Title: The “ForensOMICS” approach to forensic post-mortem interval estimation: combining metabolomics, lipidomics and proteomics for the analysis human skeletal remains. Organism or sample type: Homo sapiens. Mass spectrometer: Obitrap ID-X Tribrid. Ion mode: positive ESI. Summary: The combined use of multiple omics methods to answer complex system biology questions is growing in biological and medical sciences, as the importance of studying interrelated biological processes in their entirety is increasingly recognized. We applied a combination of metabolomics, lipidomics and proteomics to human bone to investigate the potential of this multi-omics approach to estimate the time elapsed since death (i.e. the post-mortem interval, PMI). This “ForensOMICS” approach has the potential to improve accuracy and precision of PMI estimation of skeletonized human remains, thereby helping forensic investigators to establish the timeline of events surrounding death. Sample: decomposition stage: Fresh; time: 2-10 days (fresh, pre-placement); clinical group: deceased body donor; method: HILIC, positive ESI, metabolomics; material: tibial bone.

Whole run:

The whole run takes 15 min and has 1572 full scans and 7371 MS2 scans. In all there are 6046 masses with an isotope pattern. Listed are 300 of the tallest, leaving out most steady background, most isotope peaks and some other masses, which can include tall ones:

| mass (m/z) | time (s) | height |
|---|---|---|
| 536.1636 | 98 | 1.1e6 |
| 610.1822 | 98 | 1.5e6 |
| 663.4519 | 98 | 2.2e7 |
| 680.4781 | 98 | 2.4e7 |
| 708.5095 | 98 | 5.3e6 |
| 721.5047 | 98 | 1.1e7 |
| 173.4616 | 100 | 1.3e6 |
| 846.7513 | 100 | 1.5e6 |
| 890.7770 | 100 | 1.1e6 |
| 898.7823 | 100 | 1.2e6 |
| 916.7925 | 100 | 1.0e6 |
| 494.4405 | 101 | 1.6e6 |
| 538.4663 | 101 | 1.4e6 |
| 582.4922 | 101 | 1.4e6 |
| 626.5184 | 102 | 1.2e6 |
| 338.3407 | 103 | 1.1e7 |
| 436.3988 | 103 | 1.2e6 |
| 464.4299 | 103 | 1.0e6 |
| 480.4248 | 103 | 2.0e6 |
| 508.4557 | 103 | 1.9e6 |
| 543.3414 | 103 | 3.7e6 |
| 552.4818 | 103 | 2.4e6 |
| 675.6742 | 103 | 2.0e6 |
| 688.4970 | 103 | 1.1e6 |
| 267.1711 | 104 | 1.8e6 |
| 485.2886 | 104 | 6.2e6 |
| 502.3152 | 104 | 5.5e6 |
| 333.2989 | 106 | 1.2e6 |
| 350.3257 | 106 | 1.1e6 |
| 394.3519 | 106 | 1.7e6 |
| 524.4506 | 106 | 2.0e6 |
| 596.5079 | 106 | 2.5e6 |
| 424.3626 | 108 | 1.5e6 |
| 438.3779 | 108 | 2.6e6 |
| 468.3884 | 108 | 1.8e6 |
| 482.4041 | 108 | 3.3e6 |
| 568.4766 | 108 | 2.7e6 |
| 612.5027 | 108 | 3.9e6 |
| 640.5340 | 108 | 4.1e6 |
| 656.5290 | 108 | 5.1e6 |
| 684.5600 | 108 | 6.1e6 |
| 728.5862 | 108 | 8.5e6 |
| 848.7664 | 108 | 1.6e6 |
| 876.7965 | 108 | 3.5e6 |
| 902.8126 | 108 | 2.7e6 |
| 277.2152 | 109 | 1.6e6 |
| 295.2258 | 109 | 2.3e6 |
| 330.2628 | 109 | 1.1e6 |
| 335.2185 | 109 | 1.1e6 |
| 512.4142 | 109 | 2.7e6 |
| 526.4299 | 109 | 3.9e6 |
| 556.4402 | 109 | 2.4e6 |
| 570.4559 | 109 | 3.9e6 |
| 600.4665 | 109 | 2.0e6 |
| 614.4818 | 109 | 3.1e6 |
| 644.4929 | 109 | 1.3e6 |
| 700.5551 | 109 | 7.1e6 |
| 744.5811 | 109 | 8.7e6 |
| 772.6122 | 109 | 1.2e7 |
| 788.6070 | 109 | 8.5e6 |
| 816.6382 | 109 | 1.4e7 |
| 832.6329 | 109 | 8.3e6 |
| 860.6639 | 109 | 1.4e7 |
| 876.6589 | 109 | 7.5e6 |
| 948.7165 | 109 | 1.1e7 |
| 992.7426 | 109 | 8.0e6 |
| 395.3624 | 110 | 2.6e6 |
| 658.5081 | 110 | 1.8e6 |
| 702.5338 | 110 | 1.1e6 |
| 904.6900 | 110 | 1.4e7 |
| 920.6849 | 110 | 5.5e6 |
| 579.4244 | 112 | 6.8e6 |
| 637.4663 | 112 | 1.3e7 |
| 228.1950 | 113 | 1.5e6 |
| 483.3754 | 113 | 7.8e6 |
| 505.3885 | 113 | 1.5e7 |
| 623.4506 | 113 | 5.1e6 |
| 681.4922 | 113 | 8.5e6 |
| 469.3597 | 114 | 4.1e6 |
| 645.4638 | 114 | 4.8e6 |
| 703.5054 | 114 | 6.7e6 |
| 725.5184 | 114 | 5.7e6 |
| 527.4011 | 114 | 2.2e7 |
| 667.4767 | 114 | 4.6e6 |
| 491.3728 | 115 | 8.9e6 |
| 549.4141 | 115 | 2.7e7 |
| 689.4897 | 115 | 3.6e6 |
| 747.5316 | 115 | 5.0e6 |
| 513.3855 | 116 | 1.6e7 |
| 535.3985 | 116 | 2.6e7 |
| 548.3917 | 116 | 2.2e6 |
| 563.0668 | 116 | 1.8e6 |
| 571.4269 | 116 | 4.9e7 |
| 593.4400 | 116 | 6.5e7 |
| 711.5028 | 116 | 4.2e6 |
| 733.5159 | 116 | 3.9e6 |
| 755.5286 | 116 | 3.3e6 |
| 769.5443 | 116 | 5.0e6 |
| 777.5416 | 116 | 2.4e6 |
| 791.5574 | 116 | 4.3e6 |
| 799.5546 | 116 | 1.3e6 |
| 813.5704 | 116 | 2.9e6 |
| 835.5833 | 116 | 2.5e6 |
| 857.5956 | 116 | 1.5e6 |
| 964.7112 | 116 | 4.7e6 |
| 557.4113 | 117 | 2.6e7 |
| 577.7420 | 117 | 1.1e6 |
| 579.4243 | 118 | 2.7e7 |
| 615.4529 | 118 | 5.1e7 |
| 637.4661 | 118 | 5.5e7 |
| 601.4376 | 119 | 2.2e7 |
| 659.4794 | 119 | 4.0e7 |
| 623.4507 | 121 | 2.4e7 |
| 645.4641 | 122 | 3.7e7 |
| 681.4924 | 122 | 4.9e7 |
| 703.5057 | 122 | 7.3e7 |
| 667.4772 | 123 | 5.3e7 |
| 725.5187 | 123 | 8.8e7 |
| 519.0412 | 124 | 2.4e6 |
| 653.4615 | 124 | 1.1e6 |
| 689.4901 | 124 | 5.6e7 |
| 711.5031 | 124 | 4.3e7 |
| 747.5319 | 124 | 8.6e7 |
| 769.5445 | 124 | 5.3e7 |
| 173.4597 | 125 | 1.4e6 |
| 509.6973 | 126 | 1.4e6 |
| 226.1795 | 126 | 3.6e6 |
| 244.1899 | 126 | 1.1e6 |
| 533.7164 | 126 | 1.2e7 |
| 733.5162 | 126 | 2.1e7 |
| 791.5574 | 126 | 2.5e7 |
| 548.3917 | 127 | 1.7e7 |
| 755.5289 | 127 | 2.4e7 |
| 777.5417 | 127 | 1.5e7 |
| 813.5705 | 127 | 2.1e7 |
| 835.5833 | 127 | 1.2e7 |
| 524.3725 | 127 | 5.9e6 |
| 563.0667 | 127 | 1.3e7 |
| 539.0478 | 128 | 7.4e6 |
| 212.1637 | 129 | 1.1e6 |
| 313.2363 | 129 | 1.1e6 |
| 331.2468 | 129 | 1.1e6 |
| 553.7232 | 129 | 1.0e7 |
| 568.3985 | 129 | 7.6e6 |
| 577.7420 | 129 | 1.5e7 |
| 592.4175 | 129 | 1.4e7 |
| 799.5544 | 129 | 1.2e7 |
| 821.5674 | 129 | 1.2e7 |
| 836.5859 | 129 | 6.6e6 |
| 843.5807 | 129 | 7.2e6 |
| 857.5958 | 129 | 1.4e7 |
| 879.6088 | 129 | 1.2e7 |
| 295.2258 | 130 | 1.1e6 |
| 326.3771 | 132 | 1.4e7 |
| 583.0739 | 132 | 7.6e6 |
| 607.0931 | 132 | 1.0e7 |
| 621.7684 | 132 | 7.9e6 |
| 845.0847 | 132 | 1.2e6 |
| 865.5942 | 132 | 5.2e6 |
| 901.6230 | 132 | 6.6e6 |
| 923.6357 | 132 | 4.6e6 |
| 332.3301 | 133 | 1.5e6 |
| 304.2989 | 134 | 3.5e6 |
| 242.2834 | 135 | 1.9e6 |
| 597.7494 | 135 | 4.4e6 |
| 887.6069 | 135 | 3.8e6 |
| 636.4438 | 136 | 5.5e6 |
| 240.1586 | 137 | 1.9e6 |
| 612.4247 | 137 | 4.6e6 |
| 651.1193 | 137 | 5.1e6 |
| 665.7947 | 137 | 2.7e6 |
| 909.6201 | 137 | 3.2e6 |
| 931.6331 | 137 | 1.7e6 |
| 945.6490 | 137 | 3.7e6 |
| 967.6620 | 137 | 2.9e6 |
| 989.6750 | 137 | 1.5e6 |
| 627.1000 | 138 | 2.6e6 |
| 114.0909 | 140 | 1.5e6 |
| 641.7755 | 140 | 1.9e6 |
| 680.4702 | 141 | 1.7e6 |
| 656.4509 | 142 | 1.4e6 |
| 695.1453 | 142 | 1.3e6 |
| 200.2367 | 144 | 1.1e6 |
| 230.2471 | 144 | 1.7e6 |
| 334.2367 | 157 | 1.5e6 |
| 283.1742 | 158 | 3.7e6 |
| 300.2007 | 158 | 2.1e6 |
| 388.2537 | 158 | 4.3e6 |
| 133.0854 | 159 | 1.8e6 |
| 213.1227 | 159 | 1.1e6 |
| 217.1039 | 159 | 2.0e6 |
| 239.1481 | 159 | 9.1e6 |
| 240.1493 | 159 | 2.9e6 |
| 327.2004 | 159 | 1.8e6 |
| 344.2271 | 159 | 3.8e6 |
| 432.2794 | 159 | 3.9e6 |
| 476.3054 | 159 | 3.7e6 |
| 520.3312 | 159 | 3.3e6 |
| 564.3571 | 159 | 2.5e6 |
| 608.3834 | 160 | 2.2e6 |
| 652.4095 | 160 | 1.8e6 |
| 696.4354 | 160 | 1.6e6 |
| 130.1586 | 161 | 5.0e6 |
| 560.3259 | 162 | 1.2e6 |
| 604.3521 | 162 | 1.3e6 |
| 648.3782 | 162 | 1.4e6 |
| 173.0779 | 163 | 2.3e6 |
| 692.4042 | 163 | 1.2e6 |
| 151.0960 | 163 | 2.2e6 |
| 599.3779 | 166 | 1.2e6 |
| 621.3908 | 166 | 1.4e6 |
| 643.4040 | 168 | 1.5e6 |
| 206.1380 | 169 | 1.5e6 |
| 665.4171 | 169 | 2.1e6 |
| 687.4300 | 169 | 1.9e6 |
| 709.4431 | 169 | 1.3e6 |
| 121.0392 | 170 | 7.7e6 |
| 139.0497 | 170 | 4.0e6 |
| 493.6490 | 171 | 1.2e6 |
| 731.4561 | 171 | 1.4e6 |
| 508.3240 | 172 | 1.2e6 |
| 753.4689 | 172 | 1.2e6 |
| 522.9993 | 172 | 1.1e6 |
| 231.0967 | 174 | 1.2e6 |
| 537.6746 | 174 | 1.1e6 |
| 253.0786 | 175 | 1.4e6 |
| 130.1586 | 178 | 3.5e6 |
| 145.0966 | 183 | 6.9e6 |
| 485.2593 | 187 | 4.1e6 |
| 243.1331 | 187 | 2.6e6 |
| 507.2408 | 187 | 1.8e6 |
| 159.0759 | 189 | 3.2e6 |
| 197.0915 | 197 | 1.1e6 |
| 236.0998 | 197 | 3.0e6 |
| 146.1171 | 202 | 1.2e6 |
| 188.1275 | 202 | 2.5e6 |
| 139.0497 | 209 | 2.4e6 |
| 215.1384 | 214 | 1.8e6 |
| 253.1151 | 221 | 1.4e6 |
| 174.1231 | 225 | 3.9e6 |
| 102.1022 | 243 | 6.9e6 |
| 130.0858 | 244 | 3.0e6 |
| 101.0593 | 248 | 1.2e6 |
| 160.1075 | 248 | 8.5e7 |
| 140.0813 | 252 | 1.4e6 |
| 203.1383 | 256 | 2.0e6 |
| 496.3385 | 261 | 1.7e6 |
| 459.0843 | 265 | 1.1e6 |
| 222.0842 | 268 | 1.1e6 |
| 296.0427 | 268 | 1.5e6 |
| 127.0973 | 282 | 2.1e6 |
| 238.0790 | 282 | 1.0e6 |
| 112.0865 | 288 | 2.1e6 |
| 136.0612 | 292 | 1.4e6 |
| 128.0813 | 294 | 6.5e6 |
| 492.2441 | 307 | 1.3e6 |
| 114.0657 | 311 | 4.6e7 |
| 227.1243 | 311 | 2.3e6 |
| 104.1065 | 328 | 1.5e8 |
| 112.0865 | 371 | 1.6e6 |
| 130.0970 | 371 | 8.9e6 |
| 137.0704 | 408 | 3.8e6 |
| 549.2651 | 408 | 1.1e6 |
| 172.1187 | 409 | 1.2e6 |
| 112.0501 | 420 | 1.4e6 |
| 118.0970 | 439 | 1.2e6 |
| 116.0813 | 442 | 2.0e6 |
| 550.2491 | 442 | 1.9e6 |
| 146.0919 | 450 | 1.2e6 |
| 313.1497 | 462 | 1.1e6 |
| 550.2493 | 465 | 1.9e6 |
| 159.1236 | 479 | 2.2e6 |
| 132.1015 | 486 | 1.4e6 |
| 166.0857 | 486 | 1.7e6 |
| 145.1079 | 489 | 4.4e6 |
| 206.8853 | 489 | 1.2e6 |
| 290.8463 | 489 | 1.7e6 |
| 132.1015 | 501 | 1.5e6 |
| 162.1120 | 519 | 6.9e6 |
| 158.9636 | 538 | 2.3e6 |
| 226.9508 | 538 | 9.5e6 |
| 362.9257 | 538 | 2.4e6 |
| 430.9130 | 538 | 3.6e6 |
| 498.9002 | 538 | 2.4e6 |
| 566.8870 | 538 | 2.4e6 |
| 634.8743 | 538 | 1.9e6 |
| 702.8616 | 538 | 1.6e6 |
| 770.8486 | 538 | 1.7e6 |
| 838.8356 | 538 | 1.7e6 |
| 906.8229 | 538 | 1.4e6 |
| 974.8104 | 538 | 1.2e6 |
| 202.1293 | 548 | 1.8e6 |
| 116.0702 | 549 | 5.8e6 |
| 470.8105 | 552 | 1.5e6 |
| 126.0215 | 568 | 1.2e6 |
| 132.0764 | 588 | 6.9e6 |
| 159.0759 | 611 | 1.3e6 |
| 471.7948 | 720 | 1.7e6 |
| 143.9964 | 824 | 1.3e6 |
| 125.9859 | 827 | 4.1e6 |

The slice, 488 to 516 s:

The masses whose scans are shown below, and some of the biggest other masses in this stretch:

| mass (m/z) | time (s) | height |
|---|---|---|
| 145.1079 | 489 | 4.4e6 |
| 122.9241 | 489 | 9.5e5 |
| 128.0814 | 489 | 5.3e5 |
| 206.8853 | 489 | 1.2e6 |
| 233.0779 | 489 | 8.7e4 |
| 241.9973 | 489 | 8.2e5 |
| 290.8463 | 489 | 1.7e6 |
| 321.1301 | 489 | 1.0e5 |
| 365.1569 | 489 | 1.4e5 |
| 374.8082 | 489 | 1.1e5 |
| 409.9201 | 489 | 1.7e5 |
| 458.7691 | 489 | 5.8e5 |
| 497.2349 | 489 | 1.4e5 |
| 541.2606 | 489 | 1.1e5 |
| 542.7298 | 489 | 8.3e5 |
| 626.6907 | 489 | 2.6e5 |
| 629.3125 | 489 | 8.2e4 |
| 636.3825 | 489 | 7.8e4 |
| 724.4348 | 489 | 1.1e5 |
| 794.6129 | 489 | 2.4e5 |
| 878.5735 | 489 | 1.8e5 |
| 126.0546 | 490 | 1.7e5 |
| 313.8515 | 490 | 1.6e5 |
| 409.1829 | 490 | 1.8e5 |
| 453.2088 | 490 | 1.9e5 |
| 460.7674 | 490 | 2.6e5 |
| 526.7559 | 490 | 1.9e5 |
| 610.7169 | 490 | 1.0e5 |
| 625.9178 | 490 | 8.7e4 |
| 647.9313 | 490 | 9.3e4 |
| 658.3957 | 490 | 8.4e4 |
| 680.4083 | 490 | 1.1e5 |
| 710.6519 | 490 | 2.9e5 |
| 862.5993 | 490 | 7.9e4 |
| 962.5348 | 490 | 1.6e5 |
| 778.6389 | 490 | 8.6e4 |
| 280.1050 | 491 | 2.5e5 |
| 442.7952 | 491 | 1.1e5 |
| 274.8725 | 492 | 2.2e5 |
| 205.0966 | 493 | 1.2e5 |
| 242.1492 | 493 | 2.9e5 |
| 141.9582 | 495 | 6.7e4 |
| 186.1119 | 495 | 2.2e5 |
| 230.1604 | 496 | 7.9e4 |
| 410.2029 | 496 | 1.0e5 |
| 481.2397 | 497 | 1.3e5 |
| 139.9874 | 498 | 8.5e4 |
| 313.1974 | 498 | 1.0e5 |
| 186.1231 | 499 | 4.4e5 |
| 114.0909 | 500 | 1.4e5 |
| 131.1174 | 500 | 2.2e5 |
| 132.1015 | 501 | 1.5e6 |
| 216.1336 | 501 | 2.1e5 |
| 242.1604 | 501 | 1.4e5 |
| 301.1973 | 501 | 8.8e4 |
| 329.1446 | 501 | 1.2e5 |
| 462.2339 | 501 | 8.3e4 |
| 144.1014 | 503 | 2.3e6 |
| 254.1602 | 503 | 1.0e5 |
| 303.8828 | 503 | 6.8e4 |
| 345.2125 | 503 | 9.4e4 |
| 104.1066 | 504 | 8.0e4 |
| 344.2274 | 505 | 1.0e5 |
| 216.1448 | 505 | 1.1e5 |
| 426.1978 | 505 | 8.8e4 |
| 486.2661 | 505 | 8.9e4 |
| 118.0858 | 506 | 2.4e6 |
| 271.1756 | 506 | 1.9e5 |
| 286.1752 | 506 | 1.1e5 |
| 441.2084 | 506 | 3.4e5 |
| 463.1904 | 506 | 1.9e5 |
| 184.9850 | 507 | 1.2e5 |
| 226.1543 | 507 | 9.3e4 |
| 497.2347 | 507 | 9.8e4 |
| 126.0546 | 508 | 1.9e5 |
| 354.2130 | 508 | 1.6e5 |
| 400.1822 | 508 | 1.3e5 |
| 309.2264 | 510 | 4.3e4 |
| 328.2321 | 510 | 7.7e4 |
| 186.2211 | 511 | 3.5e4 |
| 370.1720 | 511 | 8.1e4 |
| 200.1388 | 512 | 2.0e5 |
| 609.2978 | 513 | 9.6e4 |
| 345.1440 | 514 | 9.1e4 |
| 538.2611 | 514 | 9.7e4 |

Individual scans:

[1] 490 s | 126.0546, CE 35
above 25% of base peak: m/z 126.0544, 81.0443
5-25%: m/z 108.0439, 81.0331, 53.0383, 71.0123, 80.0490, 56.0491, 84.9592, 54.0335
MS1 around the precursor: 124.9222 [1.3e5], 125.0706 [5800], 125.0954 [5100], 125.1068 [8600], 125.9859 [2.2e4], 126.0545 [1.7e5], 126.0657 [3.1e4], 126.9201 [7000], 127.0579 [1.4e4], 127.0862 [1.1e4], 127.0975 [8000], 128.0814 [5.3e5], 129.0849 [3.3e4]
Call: Fragment formulas: 108.0439 C6H6NO+, 81.0331 C5H5O+, 80.0490 C5H6N+, 71.0123 C3H3O2+, 56.0491 C3H6N+, 53.0383 C4H5+. C6H8NO2+; most likely C6H7NO2 as [M+H]+. No structure assigned.
Candidates for C6H7NO2 [M+H]+, with the chance of each: 2-methyl-4H-1,4-oxazepin-5-one, CC1=CNC(=O)C=CO1: 8%; Cc1c[nH]c(=O)cc1O: 7%; 2H-oxazocin-6-ol, Oc1ccc[nH]occ1: 4%; 4-hydroxy-2-methyl-3H-pyridin-6-one, CC1=NC(=O)C=C(O)C1: 4%; not listed: 77%

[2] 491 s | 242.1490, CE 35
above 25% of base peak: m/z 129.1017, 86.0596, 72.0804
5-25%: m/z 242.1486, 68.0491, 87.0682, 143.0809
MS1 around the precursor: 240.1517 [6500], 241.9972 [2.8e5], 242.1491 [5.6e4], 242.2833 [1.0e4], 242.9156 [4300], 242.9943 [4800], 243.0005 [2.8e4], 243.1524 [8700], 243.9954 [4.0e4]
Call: Assigned product ions: 129.1017 C6H13N2O+, 86.0596 C4H8NO+, 72.0804 C4H10N+. Likely O=C(NCC(=O)N1CCCC1)C1CC(O)CN1 or a close isomer (C11H19N3O3, [M+H]+). Likely class: Carboxylic acids and derivatives. The spectrum may be mixed.

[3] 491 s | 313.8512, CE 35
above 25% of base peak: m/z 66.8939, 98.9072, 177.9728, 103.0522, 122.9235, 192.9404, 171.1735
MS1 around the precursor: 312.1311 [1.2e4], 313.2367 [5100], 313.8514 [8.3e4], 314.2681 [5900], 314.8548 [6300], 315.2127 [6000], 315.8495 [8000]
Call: Reads as inorganic or metal-containing ion.

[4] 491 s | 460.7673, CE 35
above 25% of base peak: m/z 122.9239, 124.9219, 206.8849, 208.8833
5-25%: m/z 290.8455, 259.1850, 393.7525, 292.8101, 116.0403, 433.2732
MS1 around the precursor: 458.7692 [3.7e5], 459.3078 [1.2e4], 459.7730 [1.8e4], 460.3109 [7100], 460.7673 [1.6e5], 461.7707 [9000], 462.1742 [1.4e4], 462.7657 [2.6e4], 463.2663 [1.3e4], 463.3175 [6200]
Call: Reads as inorganic or metal-containing ion.

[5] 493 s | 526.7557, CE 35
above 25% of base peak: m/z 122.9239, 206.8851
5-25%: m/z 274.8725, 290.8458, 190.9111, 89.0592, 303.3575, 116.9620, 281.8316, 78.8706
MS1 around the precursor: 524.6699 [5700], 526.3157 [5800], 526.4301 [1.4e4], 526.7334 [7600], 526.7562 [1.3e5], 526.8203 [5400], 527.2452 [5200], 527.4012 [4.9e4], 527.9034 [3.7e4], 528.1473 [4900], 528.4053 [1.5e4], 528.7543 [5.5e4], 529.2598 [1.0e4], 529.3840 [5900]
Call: Reads as inorganic or metal-containing ion.

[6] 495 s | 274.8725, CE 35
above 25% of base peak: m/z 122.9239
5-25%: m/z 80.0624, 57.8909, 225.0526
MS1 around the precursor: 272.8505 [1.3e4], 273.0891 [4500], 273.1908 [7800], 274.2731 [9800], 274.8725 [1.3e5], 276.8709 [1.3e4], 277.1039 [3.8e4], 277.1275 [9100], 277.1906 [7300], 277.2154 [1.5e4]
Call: Reads as inorganic or metal-containing ion.

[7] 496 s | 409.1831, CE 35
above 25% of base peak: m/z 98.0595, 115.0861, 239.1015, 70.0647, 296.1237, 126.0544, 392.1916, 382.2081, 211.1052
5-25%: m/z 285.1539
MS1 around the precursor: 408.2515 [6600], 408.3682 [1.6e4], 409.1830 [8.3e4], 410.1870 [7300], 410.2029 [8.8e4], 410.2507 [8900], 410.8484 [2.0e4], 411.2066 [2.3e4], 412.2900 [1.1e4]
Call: C17H30KN4O5+; most likely C17H30N4O5 as [M+K]+. No structure assigned. Another ion of the same compound would help confirm this.

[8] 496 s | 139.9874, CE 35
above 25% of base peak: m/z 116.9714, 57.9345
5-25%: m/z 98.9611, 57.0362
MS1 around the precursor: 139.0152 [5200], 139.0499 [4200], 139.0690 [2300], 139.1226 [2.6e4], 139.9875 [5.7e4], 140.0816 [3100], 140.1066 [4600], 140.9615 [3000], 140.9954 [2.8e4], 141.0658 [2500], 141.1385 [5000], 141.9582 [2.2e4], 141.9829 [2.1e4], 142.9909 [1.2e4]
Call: Reads as inorganic or metal-containing ion.

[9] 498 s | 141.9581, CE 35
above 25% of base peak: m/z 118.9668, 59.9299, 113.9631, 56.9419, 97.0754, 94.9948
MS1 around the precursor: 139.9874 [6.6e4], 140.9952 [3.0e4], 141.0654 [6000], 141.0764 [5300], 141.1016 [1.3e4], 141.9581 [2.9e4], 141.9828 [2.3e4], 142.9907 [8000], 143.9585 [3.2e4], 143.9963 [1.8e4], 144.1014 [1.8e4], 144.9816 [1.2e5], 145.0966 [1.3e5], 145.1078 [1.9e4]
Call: Reads as inorganic or metal-containing ion.

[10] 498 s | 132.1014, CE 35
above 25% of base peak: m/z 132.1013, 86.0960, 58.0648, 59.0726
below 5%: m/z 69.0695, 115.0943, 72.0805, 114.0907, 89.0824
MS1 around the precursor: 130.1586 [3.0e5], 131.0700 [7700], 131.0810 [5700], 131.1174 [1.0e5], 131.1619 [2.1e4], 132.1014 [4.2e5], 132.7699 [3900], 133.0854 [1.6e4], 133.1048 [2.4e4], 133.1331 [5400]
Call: Ion formula C6H14NO2+; adduct and structure open.
Candidates for C6H13NO2 [M+H]+, with the chance of each: Alanine betaine, CC(C(=O)[O-])[N+](C)(C)C: 27%; not listed: 73%

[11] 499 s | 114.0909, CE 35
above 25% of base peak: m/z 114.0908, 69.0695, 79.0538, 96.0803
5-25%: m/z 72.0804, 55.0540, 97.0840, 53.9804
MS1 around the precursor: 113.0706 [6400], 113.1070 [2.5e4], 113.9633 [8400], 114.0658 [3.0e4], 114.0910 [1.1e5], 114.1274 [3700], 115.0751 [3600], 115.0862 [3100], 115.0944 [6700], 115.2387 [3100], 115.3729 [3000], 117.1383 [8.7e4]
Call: Ion formula C6H12NO+; adduct and structure open.

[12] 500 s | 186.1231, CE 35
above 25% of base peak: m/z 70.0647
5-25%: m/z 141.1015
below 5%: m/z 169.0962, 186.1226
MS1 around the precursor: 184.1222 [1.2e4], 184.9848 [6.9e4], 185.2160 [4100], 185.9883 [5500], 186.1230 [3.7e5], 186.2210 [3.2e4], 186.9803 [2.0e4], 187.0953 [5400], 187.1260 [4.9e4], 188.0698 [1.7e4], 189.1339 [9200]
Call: C8H16N3O2+; most likely C8H15N3O2 as [M+H]+. No structure assigned. Likely class: Carboxylic acids and derivatives.
Candidates for C8H15N3O2 [M+H]+, with the chance of each: N-[(2S)-1-amino-1-oxopropan-2-yl]pyrrolidine-2-carboxamide, CC(NC(=O)C1CCCN1)C(N)=O: 32%; not listed: 68%

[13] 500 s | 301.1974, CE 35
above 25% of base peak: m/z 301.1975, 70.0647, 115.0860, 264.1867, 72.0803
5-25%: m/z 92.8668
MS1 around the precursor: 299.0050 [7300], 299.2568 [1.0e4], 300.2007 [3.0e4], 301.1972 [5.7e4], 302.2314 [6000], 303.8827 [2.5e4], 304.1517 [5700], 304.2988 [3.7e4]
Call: C12H25N6O3+; most likely C12H24N6O3 as [M+H]+. No structure assigned. A better scan would help confirm this.

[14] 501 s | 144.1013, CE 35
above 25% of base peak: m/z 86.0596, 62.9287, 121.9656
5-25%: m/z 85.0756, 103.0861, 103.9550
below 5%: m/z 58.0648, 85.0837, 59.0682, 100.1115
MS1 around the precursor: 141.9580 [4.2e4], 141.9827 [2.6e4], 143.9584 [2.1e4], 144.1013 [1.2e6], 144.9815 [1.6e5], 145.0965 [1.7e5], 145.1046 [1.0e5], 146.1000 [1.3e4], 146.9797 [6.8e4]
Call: Ion formula C7H14NO2+; adduct and structure open.

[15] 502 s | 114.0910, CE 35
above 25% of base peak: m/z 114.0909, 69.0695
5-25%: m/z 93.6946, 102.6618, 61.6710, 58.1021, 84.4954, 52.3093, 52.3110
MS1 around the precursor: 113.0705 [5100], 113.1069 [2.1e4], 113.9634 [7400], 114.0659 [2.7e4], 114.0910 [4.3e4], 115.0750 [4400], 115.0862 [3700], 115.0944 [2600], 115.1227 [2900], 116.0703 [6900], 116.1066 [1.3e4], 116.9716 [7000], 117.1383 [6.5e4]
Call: Ion formula C6H12NO+; adduct and structure open. A better scan would help confirm this.

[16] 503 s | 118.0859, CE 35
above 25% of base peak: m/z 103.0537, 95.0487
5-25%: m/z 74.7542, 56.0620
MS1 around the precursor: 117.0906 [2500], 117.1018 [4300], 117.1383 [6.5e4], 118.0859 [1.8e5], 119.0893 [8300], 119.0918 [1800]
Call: Ion formula C5H12NO2+; adduct and structure open. Much of the strong signal is not assigned to this ion.

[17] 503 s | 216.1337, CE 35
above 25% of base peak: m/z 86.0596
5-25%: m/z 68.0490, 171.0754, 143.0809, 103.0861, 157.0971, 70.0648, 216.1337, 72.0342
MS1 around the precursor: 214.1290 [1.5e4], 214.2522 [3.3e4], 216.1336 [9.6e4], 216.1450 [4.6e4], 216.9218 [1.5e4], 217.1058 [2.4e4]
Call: Assigned product ions: 86.0596 C4H8NO+, 68.0490 C4H6N+. C9H18N3O3+; most likely C9H17N3O3 as [M+H]+. No structure assigned. Likely class: Carboxylic acids and derivatives.
Candidates for C9H17N3O3 [M+H]+, with the chance of each: CCNC(=O)CNC(=O)C1CC(O)CN1: 43%; CN(C)C(=O)CNC(=O)C1CC(O)CN1: 36%; not listed: 21%

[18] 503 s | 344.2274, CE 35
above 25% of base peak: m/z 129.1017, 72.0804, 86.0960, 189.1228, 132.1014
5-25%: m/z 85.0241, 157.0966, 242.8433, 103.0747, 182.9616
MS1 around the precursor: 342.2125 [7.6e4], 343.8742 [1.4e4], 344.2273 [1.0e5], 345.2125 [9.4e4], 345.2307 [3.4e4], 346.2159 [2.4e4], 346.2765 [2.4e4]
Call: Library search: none. Formula: undetermined.

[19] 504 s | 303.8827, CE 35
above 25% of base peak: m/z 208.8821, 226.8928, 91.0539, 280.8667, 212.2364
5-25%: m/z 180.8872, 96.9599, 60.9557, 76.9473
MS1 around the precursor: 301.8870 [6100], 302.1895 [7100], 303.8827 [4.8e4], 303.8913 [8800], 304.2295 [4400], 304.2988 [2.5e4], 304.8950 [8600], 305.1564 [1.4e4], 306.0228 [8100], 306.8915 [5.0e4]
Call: Reads as inorganic or metal-containing ion. A better scan would help confirm this.

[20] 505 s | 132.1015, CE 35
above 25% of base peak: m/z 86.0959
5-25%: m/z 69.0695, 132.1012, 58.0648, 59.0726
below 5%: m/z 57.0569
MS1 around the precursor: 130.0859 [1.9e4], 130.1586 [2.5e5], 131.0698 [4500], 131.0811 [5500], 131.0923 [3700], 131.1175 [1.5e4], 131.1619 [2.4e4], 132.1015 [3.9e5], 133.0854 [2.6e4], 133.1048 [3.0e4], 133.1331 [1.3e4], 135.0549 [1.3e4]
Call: C6H14NO2+; most likely C6H13NO2 as [M+H]+. No structure assigned.
Candidates for C6H13NO2 [M+H]+, with the chance of each: Isoleucine, CCC(C)C(N)C(=O)O: 36%; not listed: 64%

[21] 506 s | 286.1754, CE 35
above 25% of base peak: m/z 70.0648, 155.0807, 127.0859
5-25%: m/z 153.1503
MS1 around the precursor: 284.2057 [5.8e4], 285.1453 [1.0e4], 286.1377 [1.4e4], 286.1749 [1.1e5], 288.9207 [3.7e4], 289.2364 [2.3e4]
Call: Fragment formulas: 155.0807 C7H11N2O2+, 127.0859 C6H11N2O+, 70.0648 C4H8N+. C13H24N3O4+; most likely C13H23N3O4 as [M+H]+. No structure assigned. Likely class: Polypeptides.

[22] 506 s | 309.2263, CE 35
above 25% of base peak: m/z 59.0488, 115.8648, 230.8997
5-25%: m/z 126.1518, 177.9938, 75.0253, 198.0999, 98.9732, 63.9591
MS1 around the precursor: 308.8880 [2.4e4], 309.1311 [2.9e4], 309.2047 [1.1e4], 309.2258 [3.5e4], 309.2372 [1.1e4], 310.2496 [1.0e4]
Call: Best ion formula, uncertain: C15H33O6+. A better scan would help confirm this. Much of the strong signal is not assigned to this ion. The spectrum may be mixed.

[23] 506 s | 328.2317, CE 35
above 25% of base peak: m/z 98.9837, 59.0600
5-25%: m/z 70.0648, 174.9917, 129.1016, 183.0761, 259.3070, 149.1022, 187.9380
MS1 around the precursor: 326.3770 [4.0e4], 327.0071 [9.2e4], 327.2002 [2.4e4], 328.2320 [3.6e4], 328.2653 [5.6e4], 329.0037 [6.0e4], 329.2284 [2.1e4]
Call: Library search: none. Formula: undetermined. The spectrum may be mixed.

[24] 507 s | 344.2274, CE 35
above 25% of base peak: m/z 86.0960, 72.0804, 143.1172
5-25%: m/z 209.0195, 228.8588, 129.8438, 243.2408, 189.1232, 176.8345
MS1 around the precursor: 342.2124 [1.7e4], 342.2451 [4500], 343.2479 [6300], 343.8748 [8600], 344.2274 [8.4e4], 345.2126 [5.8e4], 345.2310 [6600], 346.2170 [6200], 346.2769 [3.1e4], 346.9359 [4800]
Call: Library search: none. Formula: undetermined.

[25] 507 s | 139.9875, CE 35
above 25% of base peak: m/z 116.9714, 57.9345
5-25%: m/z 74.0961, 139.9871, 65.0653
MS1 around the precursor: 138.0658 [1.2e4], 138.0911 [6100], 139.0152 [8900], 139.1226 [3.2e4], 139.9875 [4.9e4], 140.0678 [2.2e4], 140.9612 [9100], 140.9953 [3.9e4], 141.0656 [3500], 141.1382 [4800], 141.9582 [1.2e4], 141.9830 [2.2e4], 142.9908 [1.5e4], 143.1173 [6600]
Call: Reads as inorganic or metal-containing ion.

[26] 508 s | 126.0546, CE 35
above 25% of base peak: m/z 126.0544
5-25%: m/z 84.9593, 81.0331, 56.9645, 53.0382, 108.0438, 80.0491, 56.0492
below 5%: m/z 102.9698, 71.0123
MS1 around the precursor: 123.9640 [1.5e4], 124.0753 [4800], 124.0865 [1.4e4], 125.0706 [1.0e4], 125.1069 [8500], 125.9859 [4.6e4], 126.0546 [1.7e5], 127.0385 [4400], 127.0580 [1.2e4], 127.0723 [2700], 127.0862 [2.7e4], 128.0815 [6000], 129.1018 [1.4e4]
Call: Assigned product ions: 108.0438 C6H6NO+, 81.0331 C5H5O+, 80.0491 C5H6N+, 53.0382 C4H5+. C6H8NO2+; most likely C6H7NO2 as [M+H]+. No structure assigned.
Candidates for C6H7NO2 [M+H]+, with the chance of each: 7-methyl-4H-1,4-oxazepin-5-one, CC1=CC(=O)NC=CO1: 9%; 2-methyl-4H-1,4-oxazepin-5-one, CC1=CNC(=O)C=CO1: 6%; Cc1occc(=O)c1N (in silico): 4%; 2-methyl-1,4-oxazepin-6-ol, CC1=CN=CC(O)=CO1: 3%; Cc1c(N)occc1=O (in silico): 3%; not listed: 75%

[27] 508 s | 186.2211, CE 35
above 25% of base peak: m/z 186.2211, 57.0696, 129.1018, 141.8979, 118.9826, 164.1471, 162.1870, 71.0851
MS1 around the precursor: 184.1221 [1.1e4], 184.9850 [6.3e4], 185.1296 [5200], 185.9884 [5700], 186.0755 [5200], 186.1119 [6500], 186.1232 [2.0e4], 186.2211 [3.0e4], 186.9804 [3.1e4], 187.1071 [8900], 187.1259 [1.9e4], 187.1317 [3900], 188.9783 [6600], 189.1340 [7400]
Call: Ion formula C12H28N+; adduct and structure open. Much of the strong signal is not assigned to this ion. The spectrum may be mixed.

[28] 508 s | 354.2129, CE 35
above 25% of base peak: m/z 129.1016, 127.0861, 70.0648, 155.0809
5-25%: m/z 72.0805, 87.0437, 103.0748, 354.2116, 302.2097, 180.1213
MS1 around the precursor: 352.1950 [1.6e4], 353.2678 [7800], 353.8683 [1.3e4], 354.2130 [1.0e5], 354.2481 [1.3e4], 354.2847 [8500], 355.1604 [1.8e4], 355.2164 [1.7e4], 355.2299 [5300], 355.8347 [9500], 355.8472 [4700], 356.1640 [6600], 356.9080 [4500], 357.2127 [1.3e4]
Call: C16H28N5O4+; most likely C16H27N5O4 as [M+H]+. No structure assigned. A better scan would help confirm this.
Candidates for C16H27N5O4 [M+H]+, with the chance of each: CC(NC(=O)C1CCCN1C(=O)CN)C(=O)NCC(=O)N1CCCC1 (in silico): 8%; CNC(=O)C1CCCN1C(=O)C(C)NC(=O)C1CCCN1C(=O)CN (in silico): 3%; not listed: 89%

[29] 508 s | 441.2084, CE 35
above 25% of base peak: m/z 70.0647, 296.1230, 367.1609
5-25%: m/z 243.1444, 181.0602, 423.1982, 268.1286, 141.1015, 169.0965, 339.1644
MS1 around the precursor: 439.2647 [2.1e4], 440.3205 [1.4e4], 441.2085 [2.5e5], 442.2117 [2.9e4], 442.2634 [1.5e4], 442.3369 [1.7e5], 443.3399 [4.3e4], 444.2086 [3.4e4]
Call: Best ion formula, uncertain: C18H29N6O7+. Another ion of the same compound would help confirm this.

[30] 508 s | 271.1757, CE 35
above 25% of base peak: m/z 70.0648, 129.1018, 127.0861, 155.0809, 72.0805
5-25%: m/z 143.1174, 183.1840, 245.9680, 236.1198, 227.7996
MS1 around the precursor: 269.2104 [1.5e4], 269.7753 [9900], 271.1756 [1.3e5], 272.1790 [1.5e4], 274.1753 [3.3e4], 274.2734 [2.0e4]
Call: Fragments: 155.0809 C7H11N2O2+, 143.1174 C7H15N2O+, 129.1018 C6H13N2O+, 127.0861 C6H11N2O+, 72.0805 C4H10N+, 70.0648 C4H8N+. C12H23N4O3+; most likely C12H22N4O3 as [M+H]+. No structure assigned.
Candidates for C12H22N4O3 [M+H]+, with the chance of each: CC(C)C(NC(=O)CNC(=O)C1CCCN1)C(N)=O (in silico): 9%; CC(C)C(NC(=O)C1CCCN1C(=O)CN)C(N)=O (in silico): 6%; not listed: 85%

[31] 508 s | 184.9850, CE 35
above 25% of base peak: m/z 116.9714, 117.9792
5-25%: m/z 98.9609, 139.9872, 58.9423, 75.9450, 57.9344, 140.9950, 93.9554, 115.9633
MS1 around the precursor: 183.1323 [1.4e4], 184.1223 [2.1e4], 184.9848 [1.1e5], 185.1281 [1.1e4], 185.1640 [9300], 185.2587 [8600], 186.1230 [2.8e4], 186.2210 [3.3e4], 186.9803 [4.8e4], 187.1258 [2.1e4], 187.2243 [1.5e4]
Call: Reads as inorganic or metal-containing ion.

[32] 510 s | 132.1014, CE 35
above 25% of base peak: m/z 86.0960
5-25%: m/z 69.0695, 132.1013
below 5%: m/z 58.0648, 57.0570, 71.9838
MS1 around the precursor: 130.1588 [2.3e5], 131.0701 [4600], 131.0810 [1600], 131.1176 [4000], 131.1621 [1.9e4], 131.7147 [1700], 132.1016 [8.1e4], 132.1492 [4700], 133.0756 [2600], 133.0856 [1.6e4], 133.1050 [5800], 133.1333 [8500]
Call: C6H14NO2+; most likely C6H13NO2 as [M+H]+. No structure assigned. Likely class: Carboxylic acids and derivatives.
Candidates for C6H13NO2 [M+H]+, with the chance of each: Isoleucine, CCC(C)C(N)C(=O)O: 36%; not listed: 64%

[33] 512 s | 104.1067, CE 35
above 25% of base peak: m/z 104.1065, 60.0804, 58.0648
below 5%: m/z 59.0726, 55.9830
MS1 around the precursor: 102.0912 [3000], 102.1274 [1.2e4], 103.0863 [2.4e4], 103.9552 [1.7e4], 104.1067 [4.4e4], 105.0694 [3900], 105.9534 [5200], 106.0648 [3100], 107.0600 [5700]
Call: Fragments: 60.0804 C3H10N+, 58.0648 C3H8N+. [M]+ of C5H14NO; best candidate, uncertain: Choline, C[N+](C)(C)CCO.
Candidates for C5H14NO [M]+, with the chance of each: Choline, C[N+](C)(C)CCO: 58%; not listed: 42%

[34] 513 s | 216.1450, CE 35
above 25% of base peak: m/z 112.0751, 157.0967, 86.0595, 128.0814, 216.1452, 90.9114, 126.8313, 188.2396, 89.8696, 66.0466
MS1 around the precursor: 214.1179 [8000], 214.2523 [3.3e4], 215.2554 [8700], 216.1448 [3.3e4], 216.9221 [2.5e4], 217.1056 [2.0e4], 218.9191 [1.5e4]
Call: Assigned product ions: 157.0967 C7H13N2O2+, 128.0814 C5H10N3O+, 112.0751 C6H10NO+, 86.0595 C4H8NO+. C8H18N5O2+; most likely C8H17N5O2 as [M+H]+. No structure assigned.
Candidates for C8H17N5O2 [M+H]+, with the chance of each: CC(NC(=O)CCCN=C(N)N)C(N)=O (in silico): 22%; not listed: 78%

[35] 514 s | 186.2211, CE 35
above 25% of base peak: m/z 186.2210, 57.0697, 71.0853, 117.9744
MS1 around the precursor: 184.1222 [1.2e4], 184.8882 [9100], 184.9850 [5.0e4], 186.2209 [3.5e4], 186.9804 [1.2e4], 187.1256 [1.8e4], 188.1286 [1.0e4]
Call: Fragments: 71.0853 C5H11+, 57.0697 C4H9+. Ion formula C12H28N+; adduct and structure open. Likely class: Organonitrogen compounds.

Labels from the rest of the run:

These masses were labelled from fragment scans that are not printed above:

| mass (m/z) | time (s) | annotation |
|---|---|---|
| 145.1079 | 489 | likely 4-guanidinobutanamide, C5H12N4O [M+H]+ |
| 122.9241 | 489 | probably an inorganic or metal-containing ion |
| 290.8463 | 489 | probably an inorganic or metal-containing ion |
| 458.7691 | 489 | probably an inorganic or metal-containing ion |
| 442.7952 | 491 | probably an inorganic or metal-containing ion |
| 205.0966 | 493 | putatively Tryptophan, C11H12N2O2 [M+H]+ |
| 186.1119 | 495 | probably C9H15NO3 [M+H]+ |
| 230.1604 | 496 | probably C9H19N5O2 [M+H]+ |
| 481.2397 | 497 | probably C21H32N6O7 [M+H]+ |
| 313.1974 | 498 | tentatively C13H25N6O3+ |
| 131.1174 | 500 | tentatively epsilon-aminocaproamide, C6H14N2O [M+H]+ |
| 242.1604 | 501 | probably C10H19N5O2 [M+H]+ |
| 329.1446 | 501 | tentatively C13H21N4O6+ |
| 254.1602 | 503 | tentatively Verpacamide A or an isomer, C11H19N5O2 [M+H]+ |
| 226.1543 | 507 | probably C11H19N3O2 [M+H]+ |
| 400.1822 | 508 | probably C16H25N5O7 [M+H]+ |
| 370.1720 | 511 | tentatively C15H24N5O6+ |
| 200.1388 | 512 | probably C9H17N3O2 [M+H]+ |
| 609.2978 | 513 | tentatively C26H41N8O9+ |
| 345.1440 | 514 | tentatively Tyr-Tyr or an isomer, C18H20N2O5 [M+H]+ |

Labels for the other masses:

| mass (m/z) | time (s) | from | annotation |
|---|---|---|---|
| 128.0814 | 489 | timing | probably [M+H-NH3]+ of the molecule that gives 145.1079 (likely 4-guanidinobutanamide) |
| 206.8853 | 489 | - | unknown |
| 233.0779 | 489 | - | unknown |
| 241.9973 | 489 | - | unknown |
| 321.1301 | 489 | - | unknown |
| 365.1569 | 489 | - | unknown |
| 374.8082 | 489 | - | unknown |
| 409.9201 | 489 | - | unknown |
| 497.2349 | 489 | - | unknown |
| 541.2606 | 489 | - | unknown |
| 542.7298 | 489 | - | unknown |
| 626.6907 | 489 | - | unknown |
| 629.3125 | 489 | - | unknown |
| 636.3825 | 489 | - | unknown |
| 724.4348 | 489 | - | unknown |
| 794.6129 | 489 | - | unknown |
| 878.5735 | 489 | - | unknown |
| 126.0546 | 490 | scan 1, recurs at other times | probably C6H7NO2 [M+H]+ (perhaps background, or a peak's tail) |
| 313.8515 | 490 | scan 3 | probably an inorganic or metal-containing ion |
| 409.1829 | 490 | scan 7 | probably C17H30N4O5 [M+K]+ |
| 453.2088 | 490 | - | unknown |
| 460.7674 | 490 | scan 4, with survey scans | probably an isotope peak of 458.7691 |
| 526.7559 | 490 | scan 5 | probably an inorganic or metal-containing ion |
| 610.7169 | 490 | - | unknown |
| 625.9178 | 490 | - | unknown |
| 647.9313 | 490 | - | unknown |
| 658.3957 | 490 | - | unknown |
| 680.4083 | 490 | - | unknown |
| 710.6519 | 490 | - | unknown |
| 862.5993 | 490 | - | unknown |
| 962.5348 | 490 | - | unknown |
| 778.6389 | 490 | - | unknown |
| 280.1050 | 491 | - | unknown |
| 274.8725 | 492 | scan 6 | probably an inorganic or metal-containing ion |
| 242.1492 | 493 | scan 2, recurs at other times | likely O=C(NCC(=O)N1CCCC1)C1CC(O)CN1 or an isomer, C11H19N3O3 [M+H]+ (the spectrum may be mixed) (perhaps background, or a peak's tail) |
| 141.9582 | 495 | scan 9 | probably an inorganic or metal-containing ion |
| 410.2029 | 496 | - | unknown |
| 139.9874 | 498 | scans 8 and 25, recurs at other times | probably an inorganic or metal-containing ion (perhaps background, or a peak's tail) |
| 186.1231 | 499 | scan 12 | probably C8H15N3O2 [M+H]+ |
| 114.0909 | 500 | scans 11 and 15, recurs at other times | C6H12NO+ (perhaps background, or a peak's tail) |
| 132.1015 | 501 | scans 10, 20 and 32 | probably C6H13NO2 [M+H]+ |
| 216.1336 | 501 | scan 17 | probably C9H17N3O3 [M+H]+ |
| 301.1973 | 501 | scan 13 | probably C12H24N6O3 [M+H]+ |
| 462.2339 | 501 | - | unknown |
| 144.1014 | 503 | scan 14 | C7H14NO2+ |
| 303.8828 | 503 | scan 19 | probably an inorganic or metal-containing ion |
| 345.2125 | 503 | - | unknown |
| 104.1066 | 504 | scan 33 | tentatively Choline, C5H14NO [M]+ |
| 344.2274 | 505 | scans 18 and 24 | unknown |
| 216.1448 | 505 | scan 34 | probably C8H17N5O2 [M+H]+ |
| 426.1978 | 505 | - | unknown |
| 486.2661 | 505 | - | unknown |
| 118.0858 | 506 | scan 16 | probably C5H12NO2+ (the spectrum may be mixed) |
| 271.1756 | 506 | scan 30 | probably C12H22N4O3 [M+H]+ |
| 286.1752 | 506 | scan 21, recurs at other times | probably C13H23N3O4 [M+H]+ (perhaps background, or a peak's tail) |
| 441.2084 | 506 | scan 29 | tentatively C18H29N6O7+ |
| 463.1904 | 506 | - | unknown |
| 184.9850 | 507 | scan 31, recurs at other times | probably an inorganic or metal-containing ion (perhaps background, or a peak's tail) |
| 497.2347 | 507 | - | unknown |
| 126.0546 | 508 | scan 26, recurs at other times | probably C6H7NO2 [M+H]+ (perhaps background, or a peak's tail) |
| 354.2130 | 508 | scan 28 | probably C16H27N5O4 [M+H]+ |
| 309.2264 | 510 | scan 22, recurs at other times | tentatively C15H33O6+ (the spectrum may be mixed) (perhaps background, or a peak's tail) |
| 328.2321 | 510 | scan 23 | unknown |
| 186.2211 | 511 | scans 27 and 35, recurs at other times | probably C12H28N+ (the spectrum may be mixed) (perhaps background, or a peak's tail) |
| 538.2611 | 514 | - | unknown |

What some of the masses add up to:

- At 489 s, 2 masses probably come from one molecule, likely 4-guanidinobutanamide (C5H12N4O): 145.1079 [M+H]+ and 128.0814 [M+H-NH3]+.